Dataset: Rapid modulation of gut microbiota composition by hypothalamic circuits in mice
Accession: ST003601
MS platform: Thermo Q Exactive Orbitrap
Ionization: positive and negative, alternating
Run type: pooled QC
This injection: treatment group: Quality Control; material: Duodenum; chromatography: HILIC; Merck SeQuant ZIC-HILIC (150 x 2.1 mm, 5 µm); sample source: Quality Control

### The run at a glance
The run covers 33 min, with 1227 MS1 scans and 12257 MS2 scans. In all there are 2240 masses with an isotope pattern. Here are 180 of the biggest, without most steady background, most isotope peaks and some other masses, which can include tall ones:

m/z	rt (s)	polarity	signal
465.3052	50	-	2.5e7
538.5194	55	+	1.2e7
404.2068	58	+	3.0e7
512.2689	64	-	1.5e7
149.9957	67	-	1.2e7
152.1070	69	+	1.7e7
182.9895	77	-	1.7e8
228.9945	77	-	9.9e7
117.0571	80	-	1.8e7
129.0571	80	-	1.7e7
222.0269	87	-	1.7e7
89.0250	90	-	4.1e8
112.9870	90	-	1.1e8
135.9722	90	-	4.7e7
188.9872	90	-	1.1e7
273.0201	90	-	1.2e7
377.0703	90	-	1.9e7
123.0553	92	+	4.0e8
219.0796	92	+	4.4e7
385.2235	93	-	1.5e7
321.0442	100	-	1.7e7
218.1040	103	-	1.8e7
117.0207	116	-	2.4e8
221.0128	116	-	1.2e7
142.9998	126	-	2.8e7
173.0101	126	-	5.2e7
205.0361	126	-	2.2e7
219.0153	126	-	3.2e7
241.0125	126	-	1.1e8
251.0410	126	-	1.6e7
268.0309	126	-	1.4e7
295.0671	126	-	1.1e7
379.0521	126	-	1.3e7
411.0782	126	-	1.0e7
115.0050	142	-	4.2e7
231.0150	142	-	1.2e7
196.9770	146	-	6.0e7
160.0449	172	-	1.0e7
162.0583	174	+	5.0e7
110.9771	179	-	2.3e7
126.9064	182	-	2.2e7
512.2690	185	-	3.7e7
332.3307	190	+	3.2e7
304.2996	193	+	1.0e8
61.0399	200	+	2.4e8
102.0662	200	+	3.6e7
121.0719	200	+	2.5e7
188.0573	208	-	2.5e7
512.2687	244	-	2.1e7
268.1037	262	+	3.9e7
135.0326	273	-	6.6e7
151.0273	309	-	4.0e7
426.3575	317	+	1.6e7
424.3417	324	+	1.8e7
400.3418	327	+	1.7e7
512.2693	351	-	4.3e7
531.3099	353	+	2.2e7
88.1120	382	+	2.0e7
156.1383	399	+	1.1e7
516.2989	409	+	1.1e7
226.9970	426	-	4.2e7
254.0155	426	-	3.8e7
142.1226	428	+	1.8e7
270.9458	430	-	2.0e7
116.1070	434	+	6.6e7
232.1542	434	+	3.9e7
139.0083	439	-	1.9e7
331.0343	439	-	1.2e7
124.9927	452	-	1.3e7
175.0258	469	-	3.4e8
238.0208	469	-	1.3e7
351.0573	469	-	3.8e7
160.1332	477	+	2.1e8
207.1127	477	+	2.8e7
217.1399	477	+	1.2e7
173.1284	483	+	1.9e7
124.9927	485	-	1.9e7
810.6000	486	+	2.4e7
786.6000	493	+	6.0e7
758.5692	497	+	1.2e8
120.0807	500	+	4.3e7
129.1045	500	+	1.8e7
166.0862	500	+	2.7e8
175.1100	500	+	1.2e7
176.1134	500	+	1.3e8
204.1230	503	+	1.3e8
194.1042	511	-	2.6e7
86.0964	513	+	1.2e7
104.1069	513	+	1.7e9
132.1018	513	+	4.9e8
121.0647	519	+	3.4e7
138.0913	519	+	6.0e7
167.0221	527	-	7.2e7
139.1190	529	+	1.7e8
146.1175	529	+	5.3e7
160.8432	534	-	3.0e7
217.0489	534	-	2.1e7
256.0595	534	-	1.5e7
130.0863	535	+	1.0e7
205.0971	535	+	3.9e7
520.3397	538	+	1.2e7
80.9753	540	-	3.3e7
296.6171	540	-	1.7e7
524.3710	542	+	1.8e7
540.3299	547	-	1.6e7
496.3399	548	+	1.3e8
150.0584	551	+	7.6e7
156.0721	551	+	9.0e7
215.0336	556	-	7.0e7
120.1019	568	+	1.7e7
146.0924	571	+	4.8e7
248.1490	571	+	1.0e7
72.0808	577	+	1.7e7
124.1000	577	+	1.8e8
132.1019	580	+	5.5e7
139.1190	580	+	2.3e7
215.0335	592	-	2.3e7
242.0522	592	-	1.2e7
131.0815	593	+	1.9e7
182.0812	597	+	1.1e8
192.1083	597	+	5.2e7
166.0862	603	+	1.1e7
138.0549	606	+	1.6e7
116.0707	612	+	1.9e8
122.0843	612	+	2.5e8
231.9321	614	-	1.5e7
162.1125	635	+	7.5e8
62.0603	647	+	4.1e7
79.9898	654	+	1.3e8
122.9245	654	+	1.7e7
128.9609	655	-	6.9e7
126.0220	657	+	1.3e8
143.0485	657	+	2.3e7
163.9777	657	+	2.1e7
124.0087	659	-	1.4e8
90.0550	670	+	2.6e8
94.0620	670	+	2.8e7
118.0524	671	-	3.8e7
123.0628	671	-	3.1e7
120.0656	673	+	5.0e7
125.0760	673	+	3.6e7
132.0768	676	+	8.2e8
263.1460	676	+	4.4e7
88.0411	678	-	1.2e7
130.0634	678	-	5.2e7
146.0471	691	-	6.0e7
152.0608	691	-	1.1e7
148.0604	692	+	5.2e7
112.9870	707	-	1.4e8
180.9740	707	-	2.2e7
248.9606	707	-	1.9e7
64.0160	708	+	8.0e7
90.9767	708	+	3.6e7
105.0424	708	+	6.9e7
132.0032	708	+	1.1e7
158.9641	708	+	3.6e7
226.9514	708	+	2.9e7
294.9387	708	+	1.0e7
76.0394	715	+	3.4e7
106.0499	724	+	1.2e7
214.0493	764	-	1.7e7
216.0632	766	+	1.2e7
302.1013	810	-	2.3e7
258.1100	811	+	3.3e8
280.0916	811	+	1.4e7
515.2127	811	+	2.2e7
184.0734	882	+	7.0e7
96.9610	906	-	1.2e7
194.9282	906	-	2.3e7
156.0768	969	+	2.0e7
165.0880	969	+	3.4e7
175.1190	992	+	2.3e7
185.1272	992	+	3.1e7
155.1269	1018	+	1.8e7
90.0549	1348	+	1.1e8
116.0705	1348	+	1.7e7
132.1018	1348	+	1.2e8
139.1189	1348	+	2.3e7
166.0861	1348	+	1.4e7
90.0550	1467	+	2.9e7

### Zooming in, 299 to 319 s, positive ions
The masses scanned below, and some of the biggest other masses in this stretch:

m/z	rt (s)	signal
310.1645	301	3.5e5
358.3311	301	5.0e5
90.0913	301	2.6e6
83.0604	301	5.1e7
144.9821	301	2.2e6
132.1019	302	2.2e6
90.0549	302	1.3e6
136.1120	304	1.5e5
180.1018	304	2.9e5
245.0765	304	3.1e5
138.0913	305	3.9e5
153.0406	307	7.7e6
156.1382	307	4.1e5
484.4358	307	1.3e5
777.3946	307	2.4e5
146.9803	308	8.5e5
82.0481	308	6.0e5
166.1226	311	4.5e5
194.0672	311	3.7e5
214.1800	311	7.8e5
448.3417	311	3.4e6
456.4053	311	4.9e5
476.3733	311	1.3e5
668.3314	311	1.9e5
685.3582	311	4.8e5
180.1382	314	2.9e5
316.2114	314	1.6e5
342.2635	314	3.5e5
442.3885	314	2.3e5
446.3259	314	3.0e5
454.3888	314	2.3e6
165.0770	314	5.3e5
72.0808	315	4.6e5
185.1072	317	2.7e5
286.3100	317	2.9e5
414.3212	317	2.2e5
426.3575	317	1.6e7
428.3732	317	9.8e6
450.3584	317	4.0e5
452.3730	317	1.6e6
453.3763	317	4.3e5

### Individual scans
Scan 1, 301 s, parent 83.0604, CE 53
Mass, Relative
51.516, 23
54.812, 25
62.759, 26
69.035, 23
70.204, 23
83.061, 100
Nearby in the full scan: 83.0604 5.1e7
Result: Ion formula C4H7N2+; adduct and structure open. A better scan would help confirm this. Some main peaks are unassigned, so the spectrum may be mixed.

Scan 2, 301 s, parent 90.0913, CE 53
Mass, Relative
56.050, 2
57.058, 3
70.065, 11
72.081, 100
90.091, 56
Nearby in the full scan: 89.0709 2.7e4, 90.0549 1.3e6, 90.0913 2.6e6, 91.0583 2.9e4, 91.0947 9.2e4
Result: Likely Dimethylethanolamine, CN(C)CCO (C4H11NO, [M+H]+). Confidence 0.77. Likely class: Organonitrogen compounds.
Peak formulas, by exact mass: 90.091 = C4H12NO+ precursor; 72.081 = C4H10N+ (H2O lost)
Ranked candidates for C4H11NO [M+H]+: Dimethylethanolamine, CN(C)CCO 77%; not listed 23%

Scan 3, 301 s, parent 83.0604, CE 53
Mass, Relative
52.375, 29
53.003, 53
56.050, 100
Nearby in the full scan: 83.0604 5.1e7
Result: Ion C4H7N2+, likely [M+H]+ of C4H6N2; structure open. Confidence 0.88.
Peak formulas, by exact mass: 56.050 = C3H6N+ (HCN lost)
Ranked candidates for C4H6N2 [M+H]+: Fomepizole, Cc1cn[nH]c1 15%; 1-Methylimidazole, Cn1ccnc1 6%; 4-methylimidazole, Cc1cnc[nH]1 5%; not listed 74%

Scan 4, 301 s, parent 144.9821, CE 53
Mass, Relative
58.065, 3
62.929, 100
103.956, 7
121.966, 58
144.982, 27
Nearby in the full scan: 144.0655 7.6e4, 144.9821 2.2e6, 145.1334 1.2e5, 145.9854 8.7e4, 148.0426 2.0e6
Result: Likely inorganic or metal-containing ion. Confidence 0.80.

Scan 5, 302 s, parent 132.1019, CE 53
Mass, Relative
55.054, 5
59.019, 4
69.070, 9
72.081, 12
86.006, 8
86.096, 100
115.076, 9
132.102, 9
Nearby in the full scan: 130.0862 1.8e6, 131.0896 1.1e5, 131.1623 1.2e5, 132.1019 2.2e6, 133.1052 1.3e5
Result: Tentatively Leucine, CC(C)CC(N)C(=O)O or a related isomer (C6H13NO2, [M+H]+). Confidence 0.54. Likely class: Carboxylic acids and derivatives.
Peak formulas, by exact mass: 132.102 = C6H14NO2+ precursor; 115.076 = C6H11O2+ (NH3 lost); 86.096 = C5H12N+ (CH2O2 lost); 72.081 = C4H10N+ (C2H4O2 lost); 69.070 = C5H9+ (CH5NO2 lost); 55.054 = C4H7+ (C2H7NO2 lost)
Ranked candidates for C6H13NO2 [M+H]+: Leucine, CC(C)CC(N)C(=O)O 28%; Isoleucine, CCC(C)C(N)C(=O)O 9%; not listed 63%

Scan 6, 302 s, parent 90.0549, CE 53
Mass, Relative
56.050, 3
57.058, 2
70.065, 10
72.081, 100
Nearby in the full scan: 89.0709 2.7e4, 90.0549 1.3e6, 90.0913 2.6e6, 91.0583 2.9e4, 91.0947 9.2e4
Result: Ion formula C3H8NO2+; adduct and structure open. Some main peaks are unassigned, so the spectrum may be mixed. The spectrum may be mixed.

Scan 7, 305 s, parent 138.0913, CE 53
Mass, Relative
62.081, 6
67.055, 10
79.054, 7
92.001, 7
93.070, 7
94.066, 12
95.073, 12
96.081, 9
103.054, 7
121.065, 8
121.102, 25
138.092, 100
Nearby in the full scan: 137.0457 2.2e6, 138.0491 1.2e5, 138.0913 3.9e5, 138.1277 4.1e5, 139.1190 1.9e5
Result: Tentative composition C8H12NO+. Confidence 0.87. The spectrum may be mixed.
Peak formulas, by exact mass: 138.092 = C8H12NO+ precursor; 121.065 = C8H9O+ (NH3 lost); 103.054 = C8H7+ (H2O + NH3 lost); 96.081 = C6H10N+ (C2H2O lost); 94.066 = C6H8N+ (C2H4O lost); 93.070 = C7H9+ (CH3NO lost); 79.054 = C6H7+ (C2H5NO lost); 67.055 = C5H7+ (C3H5NO lost)
Ranked candidates for C8H11NO [M+H]+: 1,2,3,4,5,6-hexahydro-7H-cyclopenta[b]pyridin-7-one, O=C1CCC2=C1NCCC2 14%; 2-Phenylglycinol, NC(CO)c1ccccc1 7%; 2-methyl-4,5,6,7-tetrahydrofuro[2,3-c]pyridine, Cc1cc2c(o1)CNCC2 5%; not listed 74%

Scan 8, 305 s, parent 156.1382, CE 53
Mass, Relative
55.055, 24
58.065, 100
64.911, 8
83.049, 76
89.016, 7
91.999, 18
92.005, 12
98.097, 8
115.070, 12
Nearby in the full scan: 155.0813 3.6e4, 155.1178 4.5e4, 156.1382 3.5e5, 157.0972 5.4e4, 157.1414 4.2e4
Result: [M+H]+ of C9H17NO; best candidate, uncertain: Triacetonamine, CC1(C)CC(=O)CC(C)(C)N1. Confidence 0.61.
Peak formulas, by exact mass: 98.097 = C6H12N+ (C3H6O lost); 83.049 = C5H7O+ (C4H11N lost); 58.065 = C3H8N+ (C6H10O lost); 55.055 = C4H7+
Ranked candidates for C9H17NO [M+H]+: Triacetonamine, CC1(C)CC(=O)CC(C)(C)N1 61%; 6-amino-2,6-dimethylhept-2-en-4-one, CC(C)=CC(=O)CC(C)(C)N 7%; 6-amino-2-methyloct-2-en-4-one, CCC(N)CC(=O)C=C(C)C 3%; not listed 29%

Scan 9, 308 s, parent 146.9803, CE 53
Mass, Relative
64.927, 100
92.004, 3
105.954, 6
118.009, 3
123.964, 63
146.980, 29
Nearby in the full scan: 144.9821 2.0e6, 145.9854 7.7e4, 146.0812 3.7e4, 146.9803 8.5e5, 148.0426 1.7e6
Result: Likely inorganic or metal-containing ion. Confidence 0.80.

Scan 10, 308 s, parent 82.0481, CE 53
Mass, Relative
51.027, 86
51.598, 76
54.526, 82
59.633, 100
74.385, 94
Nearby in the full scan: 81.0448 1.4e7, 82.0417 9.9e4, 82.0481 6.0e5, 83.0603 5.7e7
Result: Ion formula C4H5N2+; adduct and structure open. The selected precursor is its M+1 isotope peak.

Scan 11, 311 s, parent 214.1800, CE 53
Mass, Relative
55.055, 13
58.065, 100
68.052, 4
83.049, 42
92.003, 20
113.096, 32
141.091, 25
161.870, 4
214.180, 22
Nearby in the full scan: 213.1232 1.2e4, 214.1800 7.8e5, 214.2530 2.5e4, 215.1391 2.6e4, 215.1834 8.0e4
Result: Ion C12H24NO2+, likely [M+H]+ of C12H23NO2; structure open. Confidence 0.91.
Peak formulas, by exact mass: 214.180 = C12H24NO2+ precursor; 141.091 = C8H13O2+ (C4H11N lost); 113.096 = C7H13O+; 83.049 = C5H7O+; 58.065 = C3H8N+; 55.055 = C4H7+

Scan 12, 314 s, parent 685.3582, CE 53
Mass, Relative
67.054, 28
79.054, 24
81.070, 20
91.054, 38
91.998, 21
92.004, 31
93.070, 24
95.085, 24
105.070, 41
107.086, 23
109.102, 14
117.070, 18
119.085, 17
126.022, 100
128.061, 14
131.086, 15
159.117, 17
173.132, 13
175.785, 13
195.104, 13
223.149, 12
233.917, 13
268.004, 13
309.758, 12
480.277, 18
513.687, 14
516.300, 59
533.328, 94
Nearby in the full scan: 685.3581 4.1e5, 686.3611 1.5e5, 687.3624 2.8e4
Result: Formula: undetermined. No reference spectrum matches.

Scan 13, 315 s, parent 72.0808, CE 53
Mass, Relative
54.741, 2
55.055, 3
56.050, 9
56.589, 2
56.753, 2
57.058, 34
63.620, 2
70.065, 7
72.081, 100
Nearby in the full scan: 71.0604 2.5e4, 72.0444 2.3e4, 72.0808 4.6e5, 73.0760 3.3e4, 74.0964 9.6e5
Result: Ion formula C4H10N+; adduct and structure open. May be an in-source fragment. Confidence 1.00.
Peak formulas, by exact mass: 72.081 = C4H10N+ precursor; 56.050 = C3H6N+ (CH4 lost); 55.055 = C4H7+ (NH3 lost)

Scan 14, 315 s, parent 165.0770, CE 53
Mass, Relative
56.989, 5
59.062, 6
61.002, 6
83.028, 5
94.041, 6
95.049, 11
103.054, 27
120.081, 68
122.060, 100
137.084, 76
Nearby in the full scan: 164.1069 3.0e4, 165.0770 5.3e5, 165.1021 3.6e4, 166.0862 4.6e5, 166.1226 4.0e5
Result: Ion formula C7H9N4O+; adduct and structure open. A better scan would help confirm this.

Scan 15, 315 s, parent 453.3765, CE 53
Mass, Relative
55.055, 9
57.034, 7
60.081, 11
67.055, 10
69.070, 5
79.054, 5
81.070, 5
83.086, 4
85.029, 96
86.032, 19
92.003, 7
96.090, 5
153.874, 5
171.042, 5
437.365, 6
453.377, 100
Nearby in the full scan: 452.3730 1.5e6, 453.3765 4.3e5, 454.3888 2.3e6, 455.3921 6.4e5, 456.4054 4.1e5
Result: Ion formula C27H50NO4+; adduct and structure open. Confidence 0.98. Likely class: Fatty Acyls. The selected precursor is its M+1 isotope peak.

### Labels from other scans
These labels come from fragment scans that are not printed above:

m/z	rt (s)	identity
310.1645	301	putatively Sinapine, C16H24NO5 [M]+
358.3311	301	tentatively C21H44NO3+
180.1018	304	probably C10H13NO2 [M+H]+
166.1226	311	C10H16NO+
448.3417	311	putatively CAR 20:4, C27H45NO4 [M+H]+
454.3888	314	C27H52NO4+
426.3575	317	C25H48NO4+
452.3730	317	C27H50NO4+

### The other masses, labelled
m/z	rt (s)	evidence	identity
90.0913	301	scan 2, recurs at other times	likely Dimethylethanolamine, C4H11NO [M+H]+ (perhaps background, or a peak's tail)
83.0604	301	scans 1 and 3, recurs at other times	probably C4H6N2 [M+H]+ (perhaps background, or a peak's tail)
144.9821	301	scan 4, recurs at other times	probably an inorganic or metal-containing ion (perhaps background, or a peak's tail)
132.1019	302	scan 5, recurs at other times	tentatively Leucine or an isomer, C6H13NO2 [M+H]+ (perhaps background, or a peak's tail)
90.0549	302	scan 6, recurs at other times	probably C3H8NO2+ (the spectrum may be mixed) (perhaps background, or a peak's tail)
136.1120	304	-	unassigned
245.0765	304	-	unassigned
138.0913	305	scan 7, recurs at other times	tentatively C8H12NO+ (the spectrum may be mixed) (perhaps background, or a peak's tail)
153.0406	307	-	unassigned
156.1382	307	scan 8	tentatively Triacetonamine, C9H17NO [M+H]+, usually a lab contaminant
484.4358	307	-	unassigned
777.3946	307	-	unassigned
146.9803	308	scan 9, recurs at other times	probably an inorganic or metal-containing ion (perhaps background, or a peak's tail)
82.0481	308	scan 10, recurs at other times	perhaps an isotope peak of C4H5N2+ (perhaps background, or a peak's tail)
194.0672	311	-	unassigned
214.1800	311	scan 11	probably C12H23NO2 [M+H]+
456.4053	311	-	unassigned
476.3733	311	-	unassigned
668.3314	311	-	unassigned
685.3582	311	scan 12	unassigned
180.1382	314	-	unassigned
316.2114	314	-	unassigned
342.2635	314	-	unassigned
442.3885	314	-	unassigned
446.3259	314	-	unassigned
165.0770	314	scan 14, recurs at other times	probably C7H9N4O+ (perhaps background, or a peak's tail)
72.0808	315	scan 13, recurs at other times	C4H10N+ (perhaps background, or a peak's tail)
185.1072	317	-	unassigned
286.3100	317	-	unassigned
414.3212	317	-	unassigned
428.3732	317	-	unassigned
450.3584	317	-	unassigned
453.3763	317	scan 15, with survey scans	probably an isotope peak of 452.3730